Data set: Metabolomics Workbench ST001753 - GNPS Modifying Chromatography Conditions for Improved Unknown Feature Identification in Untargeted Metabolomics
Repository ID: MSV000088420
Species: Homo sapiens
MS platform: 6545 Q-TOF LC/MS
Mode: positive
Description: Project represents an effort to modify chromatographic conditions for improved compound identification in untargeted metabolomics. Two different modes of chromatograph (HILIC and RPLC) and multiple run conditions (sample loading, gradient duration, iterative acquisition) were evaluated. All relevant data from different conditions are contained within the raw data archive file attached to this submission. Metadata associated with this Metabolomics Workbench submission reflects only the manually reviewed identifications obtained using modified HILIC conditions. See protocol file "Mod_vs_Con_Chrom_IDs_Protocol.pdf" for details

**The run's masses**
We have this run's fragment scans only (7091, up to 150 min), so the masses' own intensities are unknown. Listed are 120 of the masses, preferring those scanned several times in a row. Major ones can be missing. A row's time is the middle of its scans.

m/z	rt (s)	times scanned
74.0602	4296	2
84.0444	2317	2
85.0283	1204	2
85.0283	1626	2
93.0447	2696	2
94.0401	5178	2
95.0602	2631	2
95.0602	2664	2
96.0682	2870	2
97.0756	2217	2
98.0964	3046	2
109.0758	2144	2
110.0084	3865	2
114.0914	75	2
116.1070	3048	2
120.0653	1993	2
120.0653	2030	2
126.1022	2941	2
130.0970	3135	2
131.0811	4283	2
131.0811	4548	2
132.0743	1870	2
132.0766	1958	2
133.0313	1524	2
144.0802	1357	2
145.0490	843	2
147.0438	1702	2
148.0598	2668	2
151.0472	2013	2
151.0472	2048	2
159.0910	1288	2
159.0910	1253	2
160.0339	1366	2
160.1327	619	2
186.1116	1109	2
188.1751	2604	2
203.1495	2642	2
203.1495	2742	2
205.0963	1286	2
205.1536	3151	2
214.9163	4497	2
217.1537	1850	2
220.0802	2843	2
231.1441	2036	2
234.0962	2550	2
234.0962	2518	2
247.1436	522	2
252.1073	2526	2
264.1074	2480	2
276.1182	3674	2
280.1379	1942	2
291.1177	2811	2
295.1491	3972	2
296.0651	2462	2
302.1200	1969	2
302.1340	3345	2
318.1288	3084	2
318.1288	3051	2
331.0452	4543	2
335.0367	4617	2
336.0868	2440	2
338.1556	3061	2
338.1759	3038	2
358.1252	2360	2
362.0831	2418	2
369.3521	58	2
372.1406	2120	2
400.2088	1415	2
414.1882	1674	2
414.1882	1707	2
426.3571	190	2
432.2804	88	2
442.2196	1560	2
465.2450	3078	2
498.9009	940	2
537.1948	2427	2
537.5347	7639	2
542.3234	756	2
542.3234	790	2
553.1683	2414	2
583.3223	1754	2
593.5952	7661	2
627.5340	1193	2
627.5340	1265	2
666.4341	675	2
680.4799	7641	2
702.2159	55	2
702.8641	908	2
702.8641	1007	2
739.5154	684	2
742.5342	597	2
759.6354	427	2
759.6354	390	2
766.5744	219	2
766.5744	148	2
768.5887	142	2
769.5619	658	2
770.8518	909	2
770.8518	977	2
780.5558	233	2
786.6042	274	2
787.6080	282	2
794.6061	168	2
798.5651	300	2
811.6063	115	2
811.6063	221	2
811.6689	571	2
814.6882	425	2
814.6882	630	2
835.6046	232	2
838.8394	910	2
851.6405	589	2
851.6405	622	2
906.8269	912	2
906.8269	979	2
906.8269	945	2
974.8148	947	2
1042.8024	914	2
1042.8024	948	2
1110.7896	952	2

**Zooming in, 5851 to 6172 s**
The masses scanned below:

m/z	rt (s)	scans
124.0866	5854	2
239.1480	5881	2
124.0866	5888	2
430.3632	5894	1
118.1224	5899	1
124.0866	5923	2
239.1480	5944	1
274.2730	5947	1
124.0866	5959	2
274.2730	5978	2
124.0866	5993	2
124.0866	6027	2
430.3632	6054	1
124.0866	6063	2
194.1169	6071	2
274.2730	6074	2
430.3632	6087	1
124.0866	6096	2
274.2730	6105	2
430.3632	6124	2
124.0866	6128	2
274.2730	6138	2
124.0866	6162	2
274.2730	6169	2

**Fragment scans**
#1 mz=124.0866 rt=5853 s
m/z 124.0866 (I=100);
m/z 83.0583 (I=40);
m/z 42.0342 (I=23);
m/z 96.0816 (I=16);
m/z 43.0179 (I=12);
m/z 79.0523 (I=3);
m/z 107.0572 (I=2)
Ion formula C6H10N3+; adduct and structure open. This scan alone may not settle the call.

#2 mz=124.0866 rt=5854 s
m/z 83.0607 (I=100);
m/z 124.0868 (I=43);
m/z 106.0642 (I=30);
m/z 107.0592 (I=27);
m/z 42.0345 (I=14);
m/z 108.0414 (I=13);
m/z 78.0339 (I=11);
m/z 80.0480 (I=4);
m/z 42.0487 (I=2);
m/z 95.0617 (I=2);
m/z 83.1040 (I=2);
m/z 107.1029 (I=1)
Ion formula C6H10N3+; adduct and structure open. Confidence 1.00.
Peaks:
124.0868 = C6H10N3+ precursor
107.0592 = C6H7N2+
83.0607 = C4H7N2+
78.0339 = C5H4N+
42.0345 = C2H4N+

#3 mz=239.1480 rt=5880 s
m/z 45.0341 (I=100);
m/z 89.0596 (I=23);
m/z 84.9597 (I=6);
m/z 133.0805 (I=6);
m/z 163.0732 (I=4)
[M+H]+ of C10H22O6; probably pentaethylene glycol, OCCOCCOCCOCCOCCO or a near isomer. Confidence 0.84. Likely class: Organooxygen compounds.
Candidates for C10H22O6 [M+H]+, with the chance of each:
pentaethylene glycol, OCCOCCOCCOCCOCCO 32%
none of these 68%
Peaks:
89.0596 = C4H9O2+
45.0341 = C2H5O+

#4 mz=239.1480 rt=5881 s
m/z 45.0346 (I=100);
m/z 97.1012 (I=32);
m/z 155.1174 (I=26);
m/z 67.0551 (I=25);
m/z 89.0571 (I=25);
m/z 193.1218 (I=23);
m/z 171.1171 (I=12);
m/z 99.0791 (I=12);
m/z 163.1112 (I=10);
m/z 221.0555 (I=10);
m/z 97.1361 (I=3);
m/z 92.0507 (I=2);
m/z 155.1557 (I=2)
Tentatively pentaethylene glycol, OCCOCCOCCOCCOCCO (C10H22O6, [M+H]+). This scan alone may not settle the call. Confidence 0.59.
Candidates for C10H22O6 [M+H]+, with the chance of each:
pentaethylene glycol, OCCOCCOCCOCCOCCO 59%
none of these 41%
Peaks:
97.1012 = C7H13+
67.0551 = C5H7+
45.0346 = C2H5O+

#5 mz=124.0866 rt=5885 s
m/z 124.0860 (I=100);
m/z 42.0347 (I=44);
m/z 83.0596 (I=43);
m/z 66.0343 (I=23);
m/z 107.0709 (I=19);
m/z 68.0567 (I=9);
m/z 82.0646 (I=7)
Ion formula C6H10N3+; adduct and structure open. Confidence 0.98.
Peaks:
124.0860 = C6H10N3+ precursor
83.0596 = C4H7N2+
82.0646 = C5H8N+
66.0343 = C4H4N+
42.0347 = C2H4N+

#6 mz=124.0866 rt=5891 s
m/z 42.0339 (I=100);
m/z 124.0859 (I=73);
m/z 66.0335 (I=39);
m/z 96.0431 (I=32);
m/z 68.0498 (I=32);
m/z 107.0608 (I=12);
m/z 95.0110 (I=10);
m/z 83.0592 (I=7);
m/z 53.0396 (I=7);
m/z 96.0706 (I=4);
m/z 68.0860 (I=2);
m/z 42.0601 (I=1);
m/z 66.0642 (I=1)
C6H10N3+; most likely C6H9N3 as [M+H]+. No structure assigned. Confidence 0.97.
Peaks:
124.0859 = C6H10N3+ precursor
107.0608 = C6H7N2+
83.0592 = C4H7N2+
68.0498 = C4H6N+
66.0335 = C4H4N+
53.0396 = C4H5+
42.0339 = C2H4N+

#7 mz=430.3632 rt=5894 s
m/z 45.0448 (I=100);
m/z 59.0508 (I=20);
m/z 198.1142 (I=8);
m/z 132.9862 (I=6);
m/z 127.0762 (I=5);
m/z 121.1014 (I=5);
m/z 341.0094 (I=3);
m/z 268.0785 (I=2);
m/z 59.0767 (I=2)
Small ions: 127.0762 C7H11O2+. Candidate ion formulas, none certain: C23H48N3O4+, score 0.35.

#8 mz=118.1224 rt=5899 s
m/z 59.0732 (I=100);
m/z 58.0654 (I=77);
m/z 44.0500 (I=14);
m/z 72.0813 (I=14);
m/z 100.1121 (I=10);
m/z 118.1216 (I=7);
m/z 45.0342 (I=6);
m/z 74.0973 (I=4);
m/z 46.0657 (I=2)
Ion formula C6H16NO+; adduct and structure open. Confidence 1.00. Likely class: Organonitrogen compounds.
Peaks:
118.1216 = C6H16NO+ precursor
100.1121 = C6H14N+
74.0973 = C4H12N+
72.0813 = C4H10N+
58.0654 = C3H8N+
45.0342 = C2H5O+
44.0500 = C2H6N+

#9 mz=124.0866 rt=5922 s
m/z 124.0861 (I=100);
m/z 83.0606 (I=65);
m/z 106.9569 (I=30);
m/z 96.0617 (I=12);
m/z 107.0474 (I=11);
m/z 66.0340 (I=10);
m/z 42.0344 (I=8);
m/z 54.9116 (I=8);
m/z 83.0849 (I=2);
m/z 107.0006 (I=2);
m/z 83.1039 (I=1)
Ion formula C6H10N3+; adduct and structure open. Confidence 1.00. Likely class: Organonitrogen compounds.
Peaks:
124.0861 = C6H10N3+ precursor
83.0606 = C4H7N2+
66.0340 = C4H4N+
42.0344 = C2H4N+

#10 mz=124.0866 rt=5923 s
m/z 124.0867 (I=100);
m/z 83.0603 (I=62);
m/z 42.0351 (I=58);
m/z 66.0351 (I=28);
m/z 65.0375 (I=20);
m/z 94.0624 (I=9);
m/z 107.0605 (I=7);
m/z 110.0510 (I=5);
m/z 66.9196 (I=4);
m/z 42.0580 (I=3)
Ion formula C6H10N3+; adduct and structure open. Confidence 1.00.
Peaks:
124.0867 = C6H10N3+ precursor
107.0605 = C6H7N2+
83.0603 = C4H7N2+
65.0375 = C5H5+
42.0351 = C2H4N+

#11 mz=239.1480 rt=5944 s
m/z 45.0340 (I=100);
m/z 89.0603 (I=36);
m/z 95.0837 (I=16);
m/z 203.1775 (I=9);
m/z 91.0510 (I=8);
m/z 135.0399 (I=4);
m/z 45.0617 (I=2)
Likely pentaethylene glycol, OCCOCCOCCOCCOCCO (C10H22O6, [M+H]+). Confidence 0.75. Likely class: Organooxygen compounds.
Candidates for C10H22O6 [M+H]+, with the chance of each:
pentaethylene glycol, OCCOCCOCCOCCOCCO 75%
none of these 25%
Peaks:
89.0603 = C4H9O2+
45.0340 = C2H5O+

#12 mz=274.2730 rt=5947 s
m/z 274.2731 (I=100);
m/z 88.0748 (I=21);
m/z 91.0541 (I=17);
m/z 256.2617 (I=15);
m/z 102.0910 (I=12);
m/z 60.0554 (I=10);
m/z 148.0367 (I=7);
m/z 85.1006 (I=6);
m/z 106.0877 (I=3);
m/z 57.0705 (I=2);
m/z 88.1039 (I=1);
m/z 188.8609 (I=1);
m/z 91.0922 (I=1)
Ion formula C16H36NO2+; adduct and structure open. Confidence 1.00. Likely class: Fatty Acyls.
Peaks:
274.2731 = C16H36NO2+ precursor
256.2617 = C16H34NO+
85.1006 = C6H13+
57.0705 = C4H9+

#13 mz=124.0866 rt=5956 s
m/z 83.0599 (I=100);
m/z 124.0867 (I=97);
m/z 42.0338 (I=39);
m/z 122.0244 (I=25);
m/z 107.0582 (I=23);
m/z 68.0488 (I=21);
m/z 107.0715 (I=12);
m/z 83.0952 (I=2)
Ion formula C6H10N3+; adduct and structure open. Confidence 1.00.
Peaks:
124.0867 = C6H10N3+ precursor
83.0599 = C4H7N2+
68.0488 = C4H6N+
42.0338 = C2H4N+

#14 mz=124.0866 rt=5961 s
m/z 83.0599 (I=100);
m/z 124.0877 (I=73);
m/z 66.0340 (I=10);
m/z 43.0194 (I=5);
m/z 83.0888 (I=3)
Ion formula C6H10N3+; adduct and structure open. Confidence 1.00.
Peaks:
124.0877 = C6H10N3+ precursor
83.0599 = C4H7N2+
66.0340 = C4H4N+

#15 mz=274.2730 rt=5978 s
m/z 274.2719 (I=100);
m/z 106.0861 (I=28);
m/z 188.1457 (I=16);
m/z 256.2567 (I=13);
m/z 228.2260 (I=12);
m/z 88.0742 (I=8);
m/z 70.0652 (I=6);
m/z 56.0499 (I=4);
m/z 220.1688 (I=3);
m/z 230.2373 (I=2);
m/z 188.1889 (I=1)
Tentatively Lauryldiethanolamine, CCCCCCCCCCCCN(CCO)CCO or a related isomer (C16H35NO2, [M+H]+).

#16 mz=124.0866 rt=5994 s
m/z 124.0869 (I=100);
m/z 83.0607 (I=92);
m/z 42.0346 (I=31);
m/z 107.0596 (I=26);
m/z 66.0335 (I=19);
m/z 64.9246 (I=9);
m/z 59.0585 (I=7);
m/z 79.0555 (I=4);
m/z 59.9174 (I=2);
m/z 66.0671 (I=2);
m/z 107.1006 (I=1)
Ion formula C6H10N3+; adduct and structure open. Confidence 1.00.
Peaks:
124.0869 = C6H10N3+ precursor
107.0596 = C6H7N2+
83.0607 = C4H7N2+
66.0335 = C4H4N+
42.0346 = C2H4N+

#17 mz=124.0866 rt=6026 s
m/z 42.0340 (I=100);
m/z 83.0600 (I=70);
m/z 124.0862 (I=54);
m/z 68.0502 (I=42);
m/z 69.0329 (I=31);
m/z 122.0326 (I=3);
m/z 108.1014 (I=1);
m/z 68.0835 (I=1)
Ion formula C6H10N3+; adduct and structure open. Confidence 1.00. Likely class: Organonitrogen compounds.
Peaks:
124.0862 = C6H10N3+ precursor
83.0600 = C4H7N2+
68.0502 = C4H6N+
42.0340 = C2H4N+

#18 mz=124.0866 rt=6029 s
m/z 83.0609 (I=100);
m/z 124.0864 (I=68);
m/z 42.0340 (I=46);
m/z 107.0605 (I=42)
Ion formula C6H10N3+; adduct and structure open. Confidence 1.00.
Peaks:
124.0864 = C6H10N3+ precursor
107.0605 = C6H7N2+
83.0609 = C4H7N2+
42.0340 = C2H4N+

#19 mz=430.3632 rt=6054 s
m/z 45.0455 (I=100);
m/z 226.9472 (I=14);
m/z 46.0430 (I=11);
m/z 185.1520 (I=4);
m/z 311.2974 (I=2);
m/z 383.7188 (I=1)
Candidate ion formulas, none certain: C23H48N3O4+, score 0.19.

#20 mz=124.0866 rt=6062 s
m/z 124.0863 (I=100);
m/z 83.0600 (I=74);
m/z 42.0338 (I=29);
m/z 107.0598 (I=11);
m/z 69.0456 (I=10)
Ion formula C6H10N3+; adduct and structure open. Confidence 1.00. Likely class: Organonitrogen compounds.
Peaks:
124.0863 = C6H10N3+ precursor
107.0598 = C6H7N2+
83.0600 = C4H7N2+
69.0456 = C3H5N2+
42.0338 = C2H4N+

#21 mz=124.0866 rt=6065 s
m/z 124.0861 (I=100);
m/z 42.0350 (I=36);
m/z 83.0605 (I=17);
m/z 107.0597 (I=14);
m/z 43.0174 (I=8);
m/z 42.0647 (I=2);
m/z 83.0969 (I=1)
Ion formula C6H10N3+; adduct and structure open. Confidence 1.00.
Peaks:
124.0861 = C6H10N3+ precursor
107.0597 = C6H7N2+
83.0605 = C4H7N2+
42.0350 = C2H4N+

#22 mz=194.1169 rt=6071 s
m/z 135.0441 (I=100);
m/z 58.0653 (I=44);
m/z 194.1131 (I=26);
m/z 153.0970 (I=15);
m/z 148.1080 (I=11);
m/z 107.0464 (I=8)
Tentatively (4-carboxyphenyl)methyl-trimethylazanium, C[N+](C)(C)Cc1ccc(C(=O)O)cc1 (C11H16NO2, [M]+). Confidence 0.57.
Candidates for C11H16NO2 [M]+, with the chance of each:
(4-carboxyphenyl)methyl-trimethylazanium, C[N+](C)(C)Cc1ccc(C(=O)O)cc1 57%
(3-carboxyphenyl)methyl-trimethylazanium, C[N+](C)(C)Cc1cccc(C(=O)O)c1 6%
none of these 37%
Peaks:
135.0441 = C8H7O2+
58.0653 = C3H8N+

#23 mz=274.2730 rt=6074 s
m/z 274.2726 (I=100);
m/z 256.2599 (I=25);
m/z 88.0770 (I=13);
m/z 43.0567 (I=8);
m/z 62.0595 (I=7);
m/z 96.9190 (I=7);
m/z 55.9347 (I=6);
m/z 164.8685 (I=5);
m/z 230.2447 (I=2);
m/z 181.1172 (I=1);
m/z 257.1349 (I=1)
Best ion formula, uncertain: C16H36NO2+.

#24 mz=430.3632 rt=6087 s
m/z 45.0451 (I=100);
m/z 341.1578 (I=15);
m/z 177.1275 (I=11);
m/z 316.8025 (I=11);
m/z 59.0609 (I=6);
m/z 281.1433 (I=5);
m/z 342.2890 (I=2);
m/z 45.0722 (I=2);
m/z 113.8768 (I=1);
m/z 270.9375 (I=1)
Small ions: 59.0609 C2H7N2+. Candidate ion formulas, none certain: C23H48N3O4+, score 0.46.

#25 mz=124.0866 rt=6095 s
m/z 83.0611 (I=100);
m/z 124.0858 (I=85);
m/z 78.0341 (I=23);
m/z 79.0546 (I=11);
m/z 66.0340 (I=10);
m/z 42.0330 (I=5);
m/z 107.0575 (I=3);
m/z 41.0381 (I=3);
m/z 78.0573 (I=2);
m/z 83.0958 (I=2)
Ion formula C6H10N3+; adduct and structure open. Confidence 0.99. Likely class: Diazines.
Peaks:
124.0858 = C6H10N3+ precursor
83.0611 = C4H7N2+
78.0341 = C5H4N+
66.0340 = C4H4N+
42.0330 = C2H4N+

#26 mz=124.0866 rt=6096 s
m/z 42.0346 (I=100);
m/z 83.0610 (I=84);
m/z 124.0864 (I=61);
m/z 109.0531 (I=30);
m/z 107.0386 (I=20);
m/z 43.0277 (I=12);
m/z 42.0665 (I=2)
Ion formula C6H10N3+; adduct and structure open. Confidence 0.98.
Peaks:
124.0864 = C6H10N3+ precursor
83.0610 = C4H7N2+
42.0346 = C2H4N+

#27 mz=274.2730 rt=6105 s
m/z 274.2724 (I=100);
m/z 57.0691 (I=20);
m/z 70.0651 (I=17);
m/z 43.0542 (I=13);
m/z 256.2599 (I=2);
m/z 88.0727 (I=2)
Ion formula C16H36NO2+; adduct and structure open. Confidence 1.00.
Candidates, with the chance of each:
Lauryldiethanolamine, CCCCCCCCCCCCN(CCO)CCO as [M+H]+ 19%
Palmitic acid, CCCCCCCCCCCCCCCC(=O)O as [M+NH4]+ 12%
none of these 69%
Peaks:
274.2724 = C16H36NO2+ precursor
70.0651 = C4H8N+
57.0691 = C4H9+
43.0542 = C3H7+

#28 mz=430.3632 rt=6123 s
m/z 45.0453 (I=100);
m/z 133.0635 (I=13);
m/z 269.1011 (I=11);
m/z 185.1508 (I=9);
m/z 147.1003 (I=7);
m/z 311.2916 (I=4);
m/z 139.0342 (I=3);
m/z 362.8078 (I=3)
Candidate ion formulas, none certain: C23H48N3O4+, score 0.38.

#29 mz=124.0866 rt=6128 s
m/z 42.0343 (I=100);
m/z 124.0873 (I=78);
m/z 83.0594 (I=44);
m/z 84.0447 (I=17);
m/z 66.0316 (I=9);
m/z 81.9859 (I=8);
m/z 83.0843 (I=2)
Ion formula C6H10N3+; adduct and structure open. Confidence 0.98.
Peaks:
124.0873 = C6H10N3+ precursor
83.0594 = C4H7N2+
42.0343 = C2H4N+

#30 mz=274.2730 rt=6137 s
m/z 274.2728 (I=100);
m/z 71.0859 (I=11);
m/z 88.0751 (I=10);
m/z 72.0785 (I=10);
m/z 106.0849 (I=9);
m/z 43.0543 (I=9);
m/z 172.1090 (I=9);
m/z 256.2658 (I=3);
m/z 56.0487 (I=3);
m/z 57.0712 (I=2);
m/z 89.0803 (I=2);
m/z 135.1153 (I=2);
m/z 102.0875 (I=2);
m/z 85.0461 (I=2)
Tentatively Lauryldiethanolamine, CCCCCCCCCCCCN(CCO)CCO or a related isomer (C16H35NO2, [M+H]+). Confidence 0.60.
Candidates, with the chance of each:
Lauryldiethanolamine, CCCCCCCCCCCCN(CCO)CCO as [M+H]+ 39%
Palmitic acid, CCCCCCCCCCCCCCCC(=O)O as [M+NH4]+ 20%
none of these 41%
Peaks:
274.2728 = C16H36NO2+ precursor
106.0849 = C4H12NO2+
88.0751 = C4H10NO+
71.0859 = C5H11+
56.0487 = C3H6N+
43.0543 = C3H7+

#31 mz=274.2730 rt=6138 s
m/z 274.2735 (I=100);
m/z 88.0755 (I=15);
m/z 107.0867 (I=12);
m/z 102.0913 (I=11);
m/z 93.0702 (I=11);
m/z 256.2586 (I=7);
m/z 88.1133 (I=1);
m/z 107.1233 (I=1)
Tentatively Lauryldiethanolamine, CCCCCCCCCCCCN(CCO)CCO or a related isomer (C16H35NO2, [M+H]+). Confidence 0.53.
Peaks:
274.2735 = C16H36NO2+ precursor
107.0867 = C8H11+
102.0913 = C5H12NO+
93.0702 = C7H9+
88.0755 = C4H10NO+

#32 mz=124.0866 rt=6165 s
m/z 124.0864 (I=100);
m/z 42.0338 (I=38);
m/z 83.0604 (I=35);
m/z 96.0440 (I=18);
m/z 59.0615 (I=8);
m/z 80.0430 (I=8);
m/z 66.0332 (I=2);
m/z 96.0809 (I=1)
Ion formula C6H10N3+; adduct and structure open. Confidence 1.00.
Peaks:
124.0864 = C6H10N3+ precursor
83.0604 = C4H7N2+
66.0332 = C4H4N+
59.0615 = C2H7N2+
42.0338 = C2H4N+

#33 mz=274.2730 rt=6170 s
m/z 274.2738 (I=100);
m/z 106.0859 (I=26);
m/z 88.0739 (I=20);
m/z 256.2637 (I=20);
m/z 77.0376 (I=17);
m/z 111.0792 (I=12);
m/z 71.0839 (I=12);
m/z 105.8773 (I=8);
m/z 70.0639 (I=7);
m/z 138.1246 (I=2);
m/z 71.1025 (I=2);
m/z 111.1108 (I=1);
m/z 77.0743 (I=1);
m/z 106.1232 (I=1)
Ion formula C16H36NO2+; adduct and structure open. Confidence 1.00. Likely class: Fatty Acyls.
Peaks:
274.2738 = C16H36NO2+ precursor
256.2637 = C16H34NO+
111.0792 = C7H11O+
106.0859 = C4H12NO2+
70.0639 = C4H8N+

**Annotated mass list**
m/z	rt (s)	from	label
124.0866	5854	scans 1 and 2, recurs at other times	probably C6H10N3+ (perhaps background, or a peak's tail)
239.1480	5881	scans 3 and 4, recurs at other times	likely pentaethylene glycol or an isomer, C10H22O6 [M+H]+, usually a lab contaminant (perhaps background, or a peak's tail)
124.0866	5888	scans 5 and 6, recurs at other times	probably C6H9N3 [M+H]+ (perhaps background, or a peak's tail)
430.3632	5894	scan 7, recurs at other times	unknown (perhaps background, or a peak's tail)
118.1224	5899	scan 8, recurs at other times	C6H16NO+ (perhaps background, or a peak's tail)
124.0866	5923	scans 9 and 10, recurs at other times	C6H10N3+ (perhaps background, or a peak's tail)
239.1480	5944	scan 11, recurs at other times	likely pentaethylene glycol, C10H22O6 [M+H]+, usually a lab contaminant (perhaps background, or a peak's tail)
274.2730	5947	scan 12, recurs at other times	C16H36NO2+ (perhaps background, or a peak's tail)
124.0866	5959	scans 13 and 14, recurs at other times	C6H10N3+ (perhaps background, or a peak's tail)
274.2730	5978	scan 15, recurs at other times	tentatively Lauryldiethanolamine or an isomer, C16H35NO2 [M+H]+, usually a lab contaminant (perhaps background, or a peak's tail)
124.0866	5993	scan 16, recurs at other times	C6H10N3+ (perhaps background, or a peak's tail)
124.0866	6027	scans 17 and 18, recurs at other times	C6H10N3+ (perhaps background, or a peak's tail)
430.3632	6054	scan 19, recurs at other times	unknown (perhaps background, or a peak's tail)
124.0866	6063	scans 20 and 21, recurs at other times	C6H10N3+ (perhaps background, or a peak's tail)
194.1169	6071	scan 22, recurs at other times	tentatively (4-carboxyphenyl)methyl-trimethylazanium, C11H16NO2 [M]+, usually a lab contaminant (perhaps background, or a peak's tail)
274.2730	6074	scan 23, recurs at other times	tentatively C16H36NO2+ (perhaps background, or a peak's tail)
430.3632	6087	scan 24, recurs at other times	unknown (perhaps background, or a peak's tail)
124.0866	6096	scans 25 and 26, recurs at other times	C6H10N3+ (perhaps background, or a peak's tail)
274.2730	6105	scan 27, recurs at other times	C16H36NO2+ (perhaps background, or a peak's tail)
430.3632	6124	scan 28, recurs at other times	unknown (perhaps background, or a peak's tail)
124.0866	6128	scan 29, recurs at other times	C6H10N3+ (perhaps background, or a peak's tail)
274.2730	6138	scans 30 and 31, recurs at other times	tentatively Lauryldiethanolamine or an isomer, C16H35NO2 [M+H]+, usually a lab contaminant (perhaps background, or a peak's tail)
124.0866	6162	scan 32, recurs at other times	C6H10N3+ (perhaps background, or a peak's tail)
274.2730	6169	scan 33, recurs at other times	C16H36NO2+ (perhaps background, or a peak's tail)